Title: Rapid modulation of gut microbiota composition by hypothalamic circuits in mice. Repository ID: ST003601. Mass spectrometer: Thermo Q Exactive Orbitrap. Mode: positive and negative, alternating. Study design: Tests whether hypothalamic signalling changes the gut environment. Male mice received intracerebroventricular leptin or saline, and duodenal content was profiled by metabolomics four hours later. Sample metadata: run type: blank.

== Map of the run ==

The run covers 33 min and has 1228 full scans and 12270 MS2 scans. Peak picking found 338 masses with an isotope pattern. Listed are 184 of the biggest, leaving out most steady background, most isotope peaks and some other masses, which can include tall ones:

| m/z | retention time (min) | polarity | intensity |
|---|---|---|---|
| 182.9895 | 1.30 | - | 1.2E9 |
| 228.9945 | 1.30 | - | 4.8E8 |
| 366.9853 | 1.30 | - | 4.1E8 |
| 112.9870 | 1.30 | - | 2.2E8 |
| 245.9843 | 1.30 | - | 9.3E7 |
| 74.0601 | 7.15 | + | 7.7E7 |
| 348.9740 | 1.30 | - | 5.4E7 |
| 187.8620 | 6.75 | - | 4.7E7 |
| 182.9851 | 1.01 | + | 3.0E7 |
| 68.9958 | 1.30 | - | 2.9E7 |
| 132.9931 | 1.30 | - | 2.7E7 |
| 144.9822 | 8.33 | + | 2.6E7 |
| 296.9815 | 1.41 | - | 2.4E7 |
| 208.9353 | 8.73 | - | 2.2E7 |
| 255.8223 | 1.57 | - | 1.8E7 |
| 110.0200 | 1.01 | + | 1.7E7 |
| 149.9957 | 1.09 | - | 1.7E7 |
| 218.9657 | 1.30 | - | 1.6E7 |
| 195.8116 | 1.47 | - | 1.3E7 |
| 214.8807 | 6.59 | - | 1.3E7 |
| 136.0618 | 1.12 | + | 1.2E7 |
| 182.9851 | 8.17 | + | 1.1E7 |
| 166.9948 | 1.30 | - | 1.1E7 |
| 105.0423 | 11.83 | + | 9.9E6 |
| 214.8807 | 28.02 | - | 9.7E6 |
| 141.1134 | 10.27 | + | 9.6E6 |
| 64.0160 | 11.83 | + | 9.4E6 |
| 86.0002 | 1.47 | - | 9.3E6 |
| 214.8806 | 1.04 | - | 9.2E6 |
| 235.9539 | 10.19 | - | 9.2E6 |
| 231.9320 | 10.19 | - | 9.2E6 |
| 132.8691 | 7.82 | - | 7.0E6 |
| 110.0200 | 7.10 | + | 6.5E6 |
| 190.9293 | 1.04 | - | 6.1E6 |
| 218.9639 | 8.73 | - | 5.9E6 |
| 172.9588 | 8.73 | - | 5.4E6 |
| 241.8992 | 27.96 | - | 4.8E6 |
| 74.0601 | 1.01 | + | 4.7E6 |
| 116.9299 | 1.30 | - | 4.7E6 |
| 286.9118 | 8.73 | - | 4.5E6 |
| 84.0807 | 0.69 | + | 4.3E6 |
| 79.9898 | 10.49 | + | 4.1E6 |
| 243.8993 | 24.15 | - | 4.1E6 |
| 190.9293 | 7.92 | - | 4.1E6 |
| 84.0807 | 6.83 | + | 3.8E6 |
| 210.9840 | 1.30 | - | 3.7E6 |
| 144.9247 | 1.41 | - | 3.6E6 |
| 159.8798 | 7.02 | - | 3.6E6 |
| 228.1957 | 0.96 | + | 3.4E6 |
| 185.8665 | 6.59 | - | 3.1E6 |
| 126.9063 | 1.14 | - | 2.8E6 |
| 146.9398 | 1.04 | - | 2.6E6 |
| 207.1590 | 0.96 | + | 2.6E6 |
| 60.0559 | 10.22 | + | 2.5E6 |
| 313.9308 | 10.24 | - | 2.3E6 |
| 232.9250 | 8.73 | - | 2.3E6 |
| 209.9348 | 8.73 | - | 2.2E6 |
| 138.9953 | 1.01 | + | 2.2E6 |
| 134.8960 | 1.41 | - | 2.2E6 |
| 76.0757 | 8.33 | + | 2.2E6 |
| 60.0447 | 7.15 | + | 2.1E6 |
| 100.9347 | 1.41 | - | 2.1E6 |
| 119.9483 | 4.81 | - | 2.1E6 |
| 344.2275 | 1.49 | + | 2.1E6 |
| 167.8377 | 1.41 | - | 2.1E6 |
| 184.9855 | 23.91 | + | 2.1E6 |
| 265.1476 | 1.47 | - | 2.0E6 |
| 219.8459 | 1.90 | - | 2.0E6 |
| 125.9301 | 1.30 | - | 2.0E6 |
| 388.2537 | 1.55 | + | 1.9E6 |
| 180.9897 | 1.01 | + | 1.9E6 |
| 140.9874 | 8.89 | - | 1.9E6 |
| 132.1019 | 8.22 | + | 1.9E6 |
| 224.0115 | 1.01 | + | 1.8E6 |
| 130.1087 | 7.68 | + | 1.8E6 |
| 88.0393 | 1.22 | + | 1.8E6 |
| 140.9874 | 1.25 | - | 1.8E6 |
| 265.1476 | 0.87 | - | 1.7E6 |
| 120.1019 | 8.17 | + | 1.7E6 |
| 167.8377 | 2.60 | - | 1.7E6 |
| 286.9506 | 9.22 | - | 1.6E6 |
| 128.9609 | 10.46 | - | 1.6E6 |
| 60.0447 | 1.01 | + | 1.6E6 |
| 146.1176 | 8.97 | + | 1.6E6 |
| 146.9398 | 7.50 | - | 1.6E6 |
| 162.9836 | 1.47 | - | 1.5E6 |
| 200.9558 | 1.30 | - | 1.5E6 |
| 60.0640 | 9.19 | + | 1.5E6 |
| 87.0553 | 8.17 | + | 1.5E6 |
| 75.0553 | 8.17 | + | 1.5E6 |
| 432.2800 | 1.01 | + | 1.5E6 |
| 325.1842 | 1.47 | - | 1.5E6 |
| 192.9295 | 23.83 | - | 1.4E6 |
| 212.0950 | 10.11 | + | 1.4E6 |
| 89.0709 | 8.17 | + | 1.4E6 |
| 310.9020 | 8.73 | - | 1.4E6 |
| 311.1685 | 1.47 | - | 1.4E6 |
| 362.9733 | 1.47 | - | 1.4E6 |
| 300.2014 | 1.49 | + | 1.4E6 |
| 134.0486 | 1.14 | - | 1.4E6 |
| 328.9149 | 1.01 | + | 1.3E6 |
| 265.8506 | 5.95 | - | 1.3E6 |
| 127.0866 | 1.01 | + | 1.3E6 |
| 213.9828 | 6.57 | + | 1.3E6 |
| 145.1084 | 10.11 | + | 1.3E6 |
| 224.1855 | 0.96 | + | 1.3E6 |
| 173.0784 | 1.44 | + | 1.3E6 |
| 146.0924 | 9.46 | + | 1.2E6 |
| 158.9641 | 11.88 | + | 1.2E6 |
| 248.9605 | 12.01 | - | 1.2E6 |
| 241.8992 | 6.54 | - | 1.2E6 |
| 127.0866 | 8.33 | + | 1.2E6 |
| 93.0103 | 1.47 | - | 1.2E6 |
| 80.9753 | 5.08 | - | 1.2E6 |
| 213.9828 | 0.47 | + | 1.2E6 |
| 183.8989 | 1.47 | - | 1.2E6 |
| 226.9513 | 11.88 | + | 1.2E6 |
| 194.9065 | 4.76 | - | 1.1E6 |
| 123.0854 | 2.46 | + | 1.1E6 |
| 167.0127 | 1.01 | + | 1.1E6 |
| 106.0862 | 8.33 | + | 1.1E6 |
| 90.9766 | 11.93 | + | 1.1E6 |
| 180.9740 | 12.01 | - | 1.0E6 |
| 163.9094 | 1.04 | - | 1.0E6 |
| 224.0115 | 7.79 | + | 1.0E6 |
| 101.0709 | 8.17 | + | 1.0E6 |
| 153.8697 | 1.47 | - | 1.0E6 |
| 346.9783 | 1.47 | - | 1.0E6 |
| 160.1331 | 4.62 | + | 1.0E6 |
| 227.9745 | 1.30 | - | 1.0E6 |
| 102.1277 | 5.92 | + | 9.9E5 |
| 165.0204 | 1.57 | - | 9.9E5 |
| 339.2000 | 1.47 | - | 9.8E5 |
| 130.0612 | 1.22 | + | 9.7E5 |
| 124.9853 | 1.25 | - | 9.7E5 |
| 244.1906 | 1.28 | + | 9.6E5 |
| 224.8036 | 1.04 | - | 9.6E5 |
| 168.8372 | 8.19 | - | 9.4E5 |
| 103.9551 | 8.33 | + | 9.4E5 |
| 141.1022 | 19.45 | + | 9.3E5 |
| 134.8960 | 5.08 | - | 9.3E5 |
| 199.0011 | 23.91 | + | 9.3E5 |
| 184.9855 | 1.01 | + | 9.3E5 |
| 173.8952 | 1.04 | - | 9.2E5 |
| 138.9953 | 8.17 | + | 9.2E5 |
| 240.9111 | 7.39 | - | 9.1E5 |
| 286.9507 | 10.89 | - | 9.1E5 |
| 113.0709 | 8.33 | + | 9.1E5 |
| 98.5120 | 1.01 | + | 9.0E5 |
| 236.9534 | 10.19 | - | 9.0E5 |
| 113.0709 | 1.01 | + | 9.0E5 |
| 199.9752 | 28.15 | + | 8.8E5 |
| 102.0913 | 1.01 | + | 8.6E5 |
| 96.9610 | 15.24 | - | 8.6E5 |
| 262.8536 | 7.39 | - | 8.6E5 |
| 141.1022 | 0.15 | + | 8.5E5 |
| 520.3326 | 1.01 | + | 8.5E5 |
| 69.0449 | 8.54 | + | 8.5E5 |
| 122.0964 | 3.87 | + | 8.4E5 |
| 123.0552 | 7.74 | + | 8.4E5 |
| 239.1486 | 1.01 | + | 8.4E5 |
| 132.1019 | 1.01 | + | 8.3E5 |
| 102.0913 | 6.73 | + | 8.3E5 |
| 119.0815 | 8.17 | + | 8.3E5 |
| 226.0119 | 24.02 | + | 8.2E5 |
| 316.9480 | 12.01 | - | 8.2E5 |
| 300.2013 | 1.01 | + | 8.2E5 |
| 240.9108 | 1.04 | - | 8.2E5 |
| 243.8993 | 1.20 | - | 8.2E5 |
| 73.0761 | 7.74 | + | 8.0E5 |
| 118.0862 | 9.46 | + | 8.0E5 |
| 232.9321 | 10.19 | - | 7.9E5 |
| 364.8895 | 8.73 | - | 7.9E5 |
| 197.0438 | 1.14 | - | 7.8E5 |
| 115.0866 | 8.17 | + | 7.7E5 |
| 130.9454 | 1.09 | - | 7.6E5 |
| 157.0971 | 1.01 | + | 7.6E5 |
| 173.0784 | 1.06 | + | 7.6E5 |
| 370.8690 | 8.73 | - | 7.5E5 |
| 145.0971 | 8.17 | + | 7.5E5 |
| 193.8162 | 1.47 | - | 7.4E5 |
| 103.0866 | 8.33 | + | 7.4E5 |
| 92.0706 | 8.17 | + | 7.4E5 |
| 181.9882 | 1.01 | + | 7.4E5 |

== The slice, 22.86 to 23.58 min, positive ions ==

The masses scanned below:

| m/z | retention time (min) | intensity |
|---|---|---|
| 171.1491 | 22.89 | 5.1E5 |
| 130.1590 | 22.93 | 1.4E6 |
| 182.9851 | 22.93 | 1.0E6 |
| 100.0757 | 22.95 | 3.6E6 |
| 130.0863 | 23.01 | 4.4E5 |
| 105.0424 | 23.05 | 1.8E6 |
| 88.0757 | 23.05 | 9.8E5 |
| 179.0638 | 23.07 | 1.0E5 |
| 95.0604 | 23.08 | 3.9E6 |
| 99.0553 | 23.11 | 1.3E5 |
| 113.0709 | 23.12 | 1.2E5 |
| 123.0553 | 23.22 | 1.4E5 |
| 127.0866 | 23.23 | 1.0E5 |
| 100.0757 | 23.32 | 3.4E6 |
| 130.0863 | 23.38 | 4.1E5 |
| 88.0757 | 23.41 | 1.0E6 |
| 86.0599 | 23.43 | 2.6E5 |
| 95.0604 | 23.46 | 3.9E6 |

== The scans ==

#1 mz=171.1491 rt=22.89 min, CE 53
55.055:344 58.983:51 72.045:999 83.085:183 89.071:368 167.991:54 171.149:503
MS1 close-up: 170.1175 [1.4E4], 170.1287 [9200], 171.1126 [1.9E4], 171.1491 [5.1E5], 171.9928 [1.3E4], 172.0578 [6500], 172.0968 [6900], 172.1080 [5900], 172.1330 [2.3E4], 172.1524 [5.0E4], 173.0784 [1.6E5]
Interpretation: C9H19N2O+; most likely C9H18N2O as [M+H]+. No structure assigned. Confidence 0.88.
Chance of each structure for C9H18N2O [M+H]+: 3-Cyclohexyl-1,1-dimethylurea, CN(C)C(=O)NC1CCCCC1 (0.27) | something else (0.73)
Fragment ions: 55.055 C4H7+ | 72.045 C3H6NO+ (loss of C6H13N) | 83.085 C6H11+ (loss of C3H8N2O) | 89.071 C3H9N2O+ (loss of C6H10) | 171.149 C9H19N2O+ precursor

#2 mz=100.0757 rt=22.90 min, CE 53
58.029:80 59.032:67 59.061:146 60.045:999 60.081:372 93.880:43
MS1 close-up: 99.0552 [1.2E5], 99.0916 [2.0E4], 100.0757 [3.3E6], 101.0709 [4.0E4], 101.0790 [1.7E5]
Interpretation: Composition C5H10NO+; not identified further. Confidence 1.00.
Fragment ions: 58.029 C2H4NO+ (loss of C3H6) | 60.045 C2H6NO+ (loss of C3H4)

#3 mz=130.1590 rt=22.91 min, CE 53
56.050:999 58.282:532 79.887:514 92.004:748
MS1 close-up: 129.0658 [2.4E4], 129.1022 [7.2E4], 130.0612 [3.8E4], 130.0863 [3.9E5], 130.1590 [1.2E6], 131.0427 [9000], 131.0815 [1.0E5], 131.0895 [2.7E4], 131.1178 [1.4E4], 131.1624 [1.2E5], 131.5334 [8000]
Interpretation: Tentative composition C8H20N+. Some main peaks are unassigned, so the spectrum may be mixed.

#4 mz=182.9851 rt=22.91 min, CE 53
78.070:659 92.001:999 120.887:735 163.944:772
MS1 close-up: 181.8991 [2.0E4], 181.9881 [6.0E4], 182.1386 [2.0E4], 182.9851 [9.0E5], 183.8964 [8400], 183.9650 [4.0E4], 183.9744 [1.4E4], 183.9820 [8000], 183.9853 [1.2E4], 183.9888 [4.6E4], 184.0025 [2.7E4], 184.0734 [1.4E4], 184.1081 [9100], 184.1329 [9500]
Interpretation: Reads as inorganic or metal-containing ion. A better scan would help confirm this. Confidence 0.78.

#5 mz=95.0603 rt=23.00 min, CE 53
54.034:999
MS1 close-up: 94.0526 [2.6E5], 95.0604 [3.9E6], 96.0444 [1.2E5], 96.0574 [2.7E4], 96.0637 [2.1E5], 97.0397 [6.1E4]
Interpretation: Composition C5H7N2+; not identified further. Confidence 1.00.
Fragment ions: 54.034 C3H4N+ (loss of C2H3N)

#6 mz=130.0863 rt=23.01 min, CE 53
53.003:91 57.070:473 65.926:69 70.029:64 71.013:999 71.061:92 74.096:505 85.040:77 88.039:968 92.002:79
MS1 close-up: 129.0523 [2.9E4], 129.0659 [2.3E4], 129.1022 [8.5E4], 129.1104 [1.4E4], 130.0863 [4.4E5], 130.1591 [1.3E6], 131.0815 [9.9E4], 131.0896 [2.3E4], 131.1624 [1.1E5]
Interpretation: C6H12NO2+; most likely C6H11NO2 as [M+H]+. No structure assigned. Confidence 0.93.
Chance of each structure for C6H11NO2 [M+H]+: CC(C)NC(=O)C=CO (in silico) (0.09) | 3-propoxyprop-2-enamide, CCCOC=CC(N)=O (0.03) | 3-hydroxy-N-propylprop-2-enamide, CCCNC(=O)C=CO (0.03) | something else (0.85)
Fragment ions: 53.003 C3HO+ | 57.070 C4H9+ (loss of C2H3NO2) | 70.029 C3H4NO+ (loss of C3H8O) | 71.013 C3H3O2+ (loss of C3H9N) | 74.096 C4H12N+ (loss of C2O2) | 88.039 C3H6NO2+ (loss of C3H6)

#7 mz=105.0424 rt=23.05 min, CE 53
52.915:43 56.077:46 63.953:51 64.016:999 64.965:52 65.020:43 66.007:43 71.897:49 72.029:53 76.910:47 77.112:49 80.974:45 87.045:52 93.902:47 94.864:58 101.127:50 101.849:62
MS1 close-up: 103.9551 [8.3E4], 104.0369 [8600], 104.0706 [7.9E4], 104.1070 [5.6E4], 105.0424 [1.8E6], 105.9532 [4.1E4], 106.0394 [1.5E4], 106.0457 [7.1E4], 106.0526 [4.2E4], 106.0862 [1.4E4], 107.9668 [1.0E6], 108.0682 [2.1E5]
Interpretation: Composition C4H6N2Na+; not identified further. Another ion of the same compound would help confirm this. Confidence 0.92.
Fragment ions: 64.016 C2H3NNa+ (loss of C2H3N)

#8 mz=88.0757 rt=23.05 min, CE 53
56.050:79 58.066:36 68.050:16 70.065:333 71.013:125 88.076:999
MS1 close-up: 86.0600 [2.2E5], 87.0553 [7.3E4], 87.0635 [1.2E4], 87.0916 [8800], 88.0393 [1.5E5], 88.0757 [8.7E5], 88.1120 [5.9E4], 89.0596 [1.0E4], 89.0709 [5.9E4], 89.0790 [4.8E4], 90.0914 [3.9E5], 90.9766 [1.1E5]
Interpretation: C4H10NO+; most likely C4H9NO as [M+H]+. No structure assigned. Confidence 0.95.
Chance of each structure for C4H9NO [M+H]+: 2-(1-Aziridinyl)ethanol, OCCN1CC1 (0.29) | Morpholine, C1COCCN1 (0.09) | N-butan-2-ylidenehydroxylamine, CCC(C)=NO (0.08) | butanal oxime, CCCC=NO (0.08) | something else (0.46)
Fragment ions: 56.050 C3H6N+ (loss of CH4O) | 58.066 C3H8N+ (loss of CH2O) | 70.065 C4H8N+ (loss of H2O) | 88.076 C4H10NO+ precursor

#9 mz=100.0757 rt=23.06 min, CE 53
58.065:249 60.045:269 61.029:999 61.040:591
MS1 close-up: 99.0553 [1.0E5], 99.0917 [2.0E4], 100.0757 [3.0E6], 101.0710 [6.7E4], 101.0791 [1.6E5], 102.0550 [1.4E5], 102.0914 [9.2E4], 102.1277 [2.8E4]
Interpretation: Composition C5H10NO+; not identified further. A better scan would help confirm this. Some main peaks are unassigned, so the spectrum may be mixed.

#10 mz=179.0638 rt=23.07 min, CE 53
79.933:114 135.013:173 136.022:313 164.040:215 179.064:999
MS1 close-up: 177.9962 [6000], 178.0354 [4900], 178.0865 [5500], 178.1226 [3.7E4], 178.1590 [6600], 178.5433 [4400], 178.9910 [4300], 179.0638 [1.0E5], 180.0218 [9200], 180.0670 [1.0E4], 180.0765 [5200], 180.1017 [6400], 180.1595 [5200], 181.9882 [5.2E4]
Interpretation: C9H11N2S+; most likely C9H10N2S as [M+H]+. No structure assigned. Confidence 0.84.
Chance of each structure: N,N-dimethyl-1,3-benzothiazol-2-amine, CN(C)c1nc2ccccc2s1 as [M+H]+ (0.09) | N,N-dimethyl-1,3-benzothiazol-1-ium-1-amine, CN(C)[s+]1cnc2ccccc21 as [M]+ (0.05) | something else (0.86)
Fragment ions: 135.013 C7H5NS+• | 136.022 C7H6NS+ (loss of C2H5N) | 164.040 C8H8N2S+• | 179.064 C9H11N2S+ precursor

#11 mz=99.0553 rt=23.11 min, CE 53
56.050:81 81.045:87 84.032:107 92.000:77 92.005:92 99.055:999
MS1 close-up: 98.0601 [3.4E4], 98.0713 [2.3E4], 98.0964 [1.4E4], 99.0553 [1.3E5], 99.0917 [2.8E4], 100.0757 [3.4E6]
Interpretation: Composition C4H7N2O+; not identified further. Confidence 0.97.
Chance of each structure for C4H6N2O [M+H]+: 1H-imidazol-5-ylmethanol, OCc1cnc[nH]1 (0.10) | something else (0.90)
Fragment ions: 56.050 C3H6N+ (loss of HNCO) | 81.045 C4H5N2+ (loss of H2O) | 99.055 C4H7N2O+ precursor

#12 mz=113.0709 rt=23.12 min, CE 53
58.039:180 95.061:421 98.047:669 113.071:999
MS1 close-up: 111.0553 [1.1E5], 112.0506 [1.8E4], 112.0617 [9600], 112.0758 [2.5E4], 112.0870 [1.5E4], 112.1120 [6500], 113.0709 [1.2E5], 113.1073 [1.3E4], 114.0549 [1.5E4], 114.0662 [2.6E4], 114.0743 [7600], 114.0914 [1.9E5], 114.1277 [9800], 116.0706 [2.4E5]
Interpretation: C5H9N2O+; most likely C5H8N2O as [M+H]+. No structure assigned. Confidence 0.78.
Fragment ions: 95.061 C5H7N2+ (loss of H2O) | 113.071 C5H9N2O+ precursor

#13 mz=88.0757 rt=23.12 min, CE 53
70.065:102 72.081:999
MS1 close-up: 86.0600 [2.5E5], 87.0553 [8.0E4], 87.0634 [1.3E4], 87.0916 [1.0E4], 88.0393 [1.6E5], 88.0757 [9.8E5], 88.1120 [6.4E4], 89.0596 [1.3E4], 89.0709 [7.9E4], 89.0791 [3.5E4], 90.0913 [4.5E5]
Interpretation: C4H10NO+; most likely C4H9NO as [M+H]+. No structure assigned.

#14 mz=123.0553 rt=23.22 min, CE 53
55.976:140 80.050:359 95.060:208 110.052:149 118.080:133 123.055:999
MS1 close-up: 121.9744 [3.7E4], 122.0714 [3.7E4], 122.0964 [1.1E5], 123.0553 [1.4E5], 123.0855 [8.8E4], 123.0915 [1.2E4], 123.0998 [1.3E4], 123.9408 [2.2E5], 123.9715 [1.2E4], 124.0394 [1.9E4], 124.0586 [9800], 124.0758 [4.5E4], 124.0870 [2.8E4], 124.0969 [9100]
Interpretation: Composition C6H7N2O+; not identified further. Confidence 0.98.
Chance of each structure for C6H6N2O [M+H]+: Isonicotinamide, NC(=O)c1ccncc1 (0.08) | Nicotinamide, NC(=O)c1cccnc1 (0.08) | CC1=NNC(=O)C12C=C2 (in silico) (0.05) | something else (0.79)
Fragment ions: 80.050 C5H6N+ (loss of HNCO) | 95.060 C5H7N2+ (loss of CO) | 123.055 C6H7N2O+ precursor

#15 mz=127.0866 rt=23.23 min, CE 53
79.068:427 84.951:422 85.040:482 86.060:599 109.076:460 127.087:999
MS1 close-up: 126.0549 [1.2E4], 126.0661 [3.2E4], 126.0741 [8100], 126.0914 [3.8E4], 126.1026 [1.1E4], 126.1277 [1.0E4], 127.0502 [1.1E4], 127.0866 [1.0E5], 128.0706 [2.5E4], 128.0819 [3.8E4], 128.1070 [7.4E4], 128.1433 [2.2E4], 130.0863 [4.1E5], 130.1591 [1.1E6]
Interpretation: Composition C6H11N2O+; not identified further. Confidence 0.98.
Fragment ions: 85.040 C3H5N2O+ (loss of C3H6) | 86.060 C4H8NO+ (loss of C2H3N) | 109.076 C6H9N2+ (loss of H2O) | 127.087 C6H11N2O+ precursor

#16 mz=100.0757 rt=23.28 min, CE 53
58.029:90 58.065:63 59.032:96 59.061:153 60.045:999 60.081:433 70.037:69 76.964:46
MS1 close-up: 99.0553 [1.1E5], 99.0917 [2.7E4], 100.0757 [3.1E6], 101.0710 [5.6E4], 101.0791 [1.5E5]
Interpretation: Composition C5H10NO+; not identified further. Confidence 1.00.
Fragment ions: 58.029 C2H4NO+ (loss of C3H6) | 58.065 C3H8N+ (loss of C2H2O) | 60.045 C2H6NO+ (loss of C3H4)

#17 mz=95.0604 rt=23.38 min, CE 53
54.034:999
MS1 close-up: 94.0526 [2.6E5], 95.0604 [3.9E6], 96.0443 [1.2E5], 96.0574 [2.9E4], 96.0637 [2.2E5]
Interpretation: Composition C5H7N2+; not identified further. Confidence 1.00.
Fragment ions: 54.034 C3H4N+ (loss of C2H3N)

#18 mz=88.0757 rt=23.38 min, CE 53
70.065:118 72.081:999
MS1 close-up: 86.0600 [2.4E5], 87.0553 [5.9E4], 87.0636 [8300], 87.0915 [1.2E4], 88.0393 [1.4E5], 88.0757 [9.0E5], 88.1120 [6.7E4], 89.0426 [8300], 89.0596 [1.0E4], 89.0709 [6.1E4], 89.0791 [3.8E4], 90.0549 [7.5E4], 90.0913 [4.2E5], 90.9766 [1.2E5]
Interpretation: Composition C4H10NO+; not identified further.

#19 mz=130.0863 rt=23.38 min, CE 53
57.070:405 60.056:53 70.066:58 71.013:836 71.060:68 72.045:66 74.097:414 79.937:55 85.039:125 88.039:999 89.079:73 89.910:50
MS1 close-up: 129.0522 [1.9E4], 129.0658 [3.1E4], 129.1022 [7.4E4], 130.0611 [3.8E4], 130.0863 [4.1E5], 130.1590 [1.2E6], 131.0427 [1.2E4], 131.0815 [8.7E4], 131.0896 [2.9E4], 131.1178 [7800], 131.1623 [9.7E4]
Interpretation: C6H12NO2+; most likely C6H11NO2 as [M+H]+. No structure assigned. Confidence 0.92.
Chance of each structure for C6H11NO2 [M+H]+: CC(C)NC(=O)C=CO (in silico) (0.09) | 3-propoxyprop-2-enamide, CCCOC=CC(N)=O (0.03) | 3-hydroxy-N-propylprop-2-enamide, CCCNC(=O)C=CO (0.03) | something else (0.85)
Fragment ions: 57.070 C4H9+ (loss of C2H3NO2) | 70.066 C4H8N+ (loss of C2H4O2) | 71.013 C3H3O2+ (loss of C3H9N) | 72.045 C3H6NO+ (loss of C3H6O) | 74.097 C4H12N+ (loss of C2O2) | 88.039 C3H6NO2+ (loss of C3H6)

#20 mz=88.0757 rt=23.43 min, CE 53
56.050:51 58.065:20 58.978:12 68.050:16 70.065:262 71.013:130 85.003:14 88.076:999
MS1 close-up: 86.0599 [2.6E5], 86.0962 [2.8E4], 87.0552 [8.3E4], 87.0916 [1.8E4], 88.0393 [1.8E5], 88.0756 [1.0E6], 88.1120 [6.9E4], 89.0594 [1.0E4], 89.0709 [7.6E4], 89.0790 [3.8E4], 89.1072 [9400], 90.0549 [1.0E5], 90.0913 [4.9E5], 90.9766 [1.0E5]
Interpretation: C4H10NO+; most likely C4H9NO as [M+H]+. No structure assigned. Confidence 0.95.
Chance of each structure for C4H9NO [M+H]+: 2-(1-Aziridinyl)ethanol, OCCN1CC1 (0.29) | Morpholine, C1COCCN1 (0.09) | N-butan-2-ylidenehydroxylamine, CCC(C)=NO (0.08) | butanal oxime, CCCC=NO (0.08) | something else (0.46)
Fragment ions: 56.050 C3H6N+ (loss of CH4O) | 58.065 C3H8N+ (loss of CH2O) | 70.065 C4H8N+ (loss of H2O) | 88.076 C4H10NO+ precursor

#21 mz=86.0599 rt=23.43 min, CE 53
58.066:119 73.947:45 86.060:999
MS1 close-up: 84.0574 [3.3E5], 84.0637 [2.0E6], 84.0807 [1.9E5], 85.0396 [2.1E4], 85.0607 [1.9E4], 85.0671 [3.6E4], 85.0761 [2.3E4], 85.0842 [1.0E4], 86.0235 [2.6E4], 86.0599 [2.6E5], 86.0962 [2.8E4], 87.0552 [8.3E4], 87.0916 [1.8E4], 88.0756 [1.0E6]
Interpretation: Composition C4H8NO+; not identified further. A better scan would help confirm this. Confidence 0.97.
Fragment ions: 58.066 C3H8N+ (loss of CO) | 86.060 C4H8NO+ precursor

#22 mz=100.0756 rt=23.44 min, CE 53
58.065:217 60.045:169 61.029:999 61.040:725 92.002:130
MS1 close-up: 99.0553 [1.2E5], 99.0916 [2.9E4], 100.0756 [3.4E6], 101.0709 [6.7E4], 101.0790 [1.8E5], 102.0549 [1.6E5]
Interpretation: Tentative composition C5H10NO+. Some main peaks are unassigned, so the spectrum may be mixed.

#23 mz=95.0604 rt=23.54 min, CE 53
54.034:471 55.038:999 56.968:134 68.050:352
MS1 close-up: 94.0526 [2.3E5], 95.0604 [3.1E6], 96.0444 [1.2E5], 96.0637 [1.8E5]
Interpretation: Composition C5H7N2+; not identified further. Some main peaks are unassigned, so the spectrum may be mixed.

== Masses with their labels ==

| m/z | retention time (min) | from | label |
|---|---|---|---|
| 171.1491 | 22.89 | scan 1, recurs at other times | probably C9H18N2O [M+H]+ (perhaps background, or a peak's tail) |
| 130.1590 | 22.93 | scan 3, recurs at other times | tentatively C8H20N+ (the spectrum may be mixed) (perhaps background, or a peak's tail) |
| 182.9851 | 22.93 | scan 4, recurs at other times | probably an inorganic or metal-containing ion (perhaps background, or a peak's tail) |
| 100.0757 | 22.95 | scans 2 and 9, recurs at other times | C5H10NO+ (perhaps background, or a peak's tail) |
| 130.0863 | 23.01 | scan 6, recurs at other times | probably C6H11NO2 [M+H]+ (perhaps background, or a peak's tail) |
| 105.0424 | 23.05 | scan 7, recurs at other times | probably C4H6N2Na+ (perhaps background, or a peak's tail) |
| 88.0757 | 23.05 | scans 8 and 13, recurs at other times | probably C4H9NO [M+H]+ (perhaps background, or a peak's tail) |
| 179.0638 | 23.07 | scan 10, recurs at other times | probably C9H10N2S [M+H]+ (perhaps background, or a peak's tail) |
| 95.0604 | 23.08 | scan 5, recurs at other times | C5H7N2+ (perhaps background, or a peak's tail) |
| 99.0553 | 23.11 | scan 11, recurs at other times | C4H7N2O+ (perhaps background, or a peak's tail) |
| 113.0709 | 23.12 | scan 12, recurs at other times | probably C5H8N2O [M+H]+ (perhaps background, or a peak's tail) |
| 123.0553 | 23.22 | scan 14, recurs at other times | C6H7N2O+ (perhaps background, or a peak's tail) |
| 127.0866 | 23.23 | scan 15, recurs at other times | C6H11N2O+ (perhaps background, or a peak's tail) |
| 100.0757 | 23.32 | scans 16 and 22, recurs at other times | C5H10NO+ (perhaps background, or a peak's tail) |
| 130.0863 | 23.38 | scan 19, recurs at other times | probably C6H11NO2 [M+H]+ (perhaps background, or a peak's tail) |
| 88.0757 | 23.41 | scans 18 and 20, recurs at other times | probably C4H9NO [M+H]+ (perhaps background, or a peak's tail) |
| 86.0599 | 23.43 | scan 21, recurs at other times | probably C4H8NO+ (perhaps background, or a peak's tail) |
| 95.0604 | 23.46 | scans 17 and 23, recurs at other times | C5H7N2+ (perhaps background, or a peak's tail) |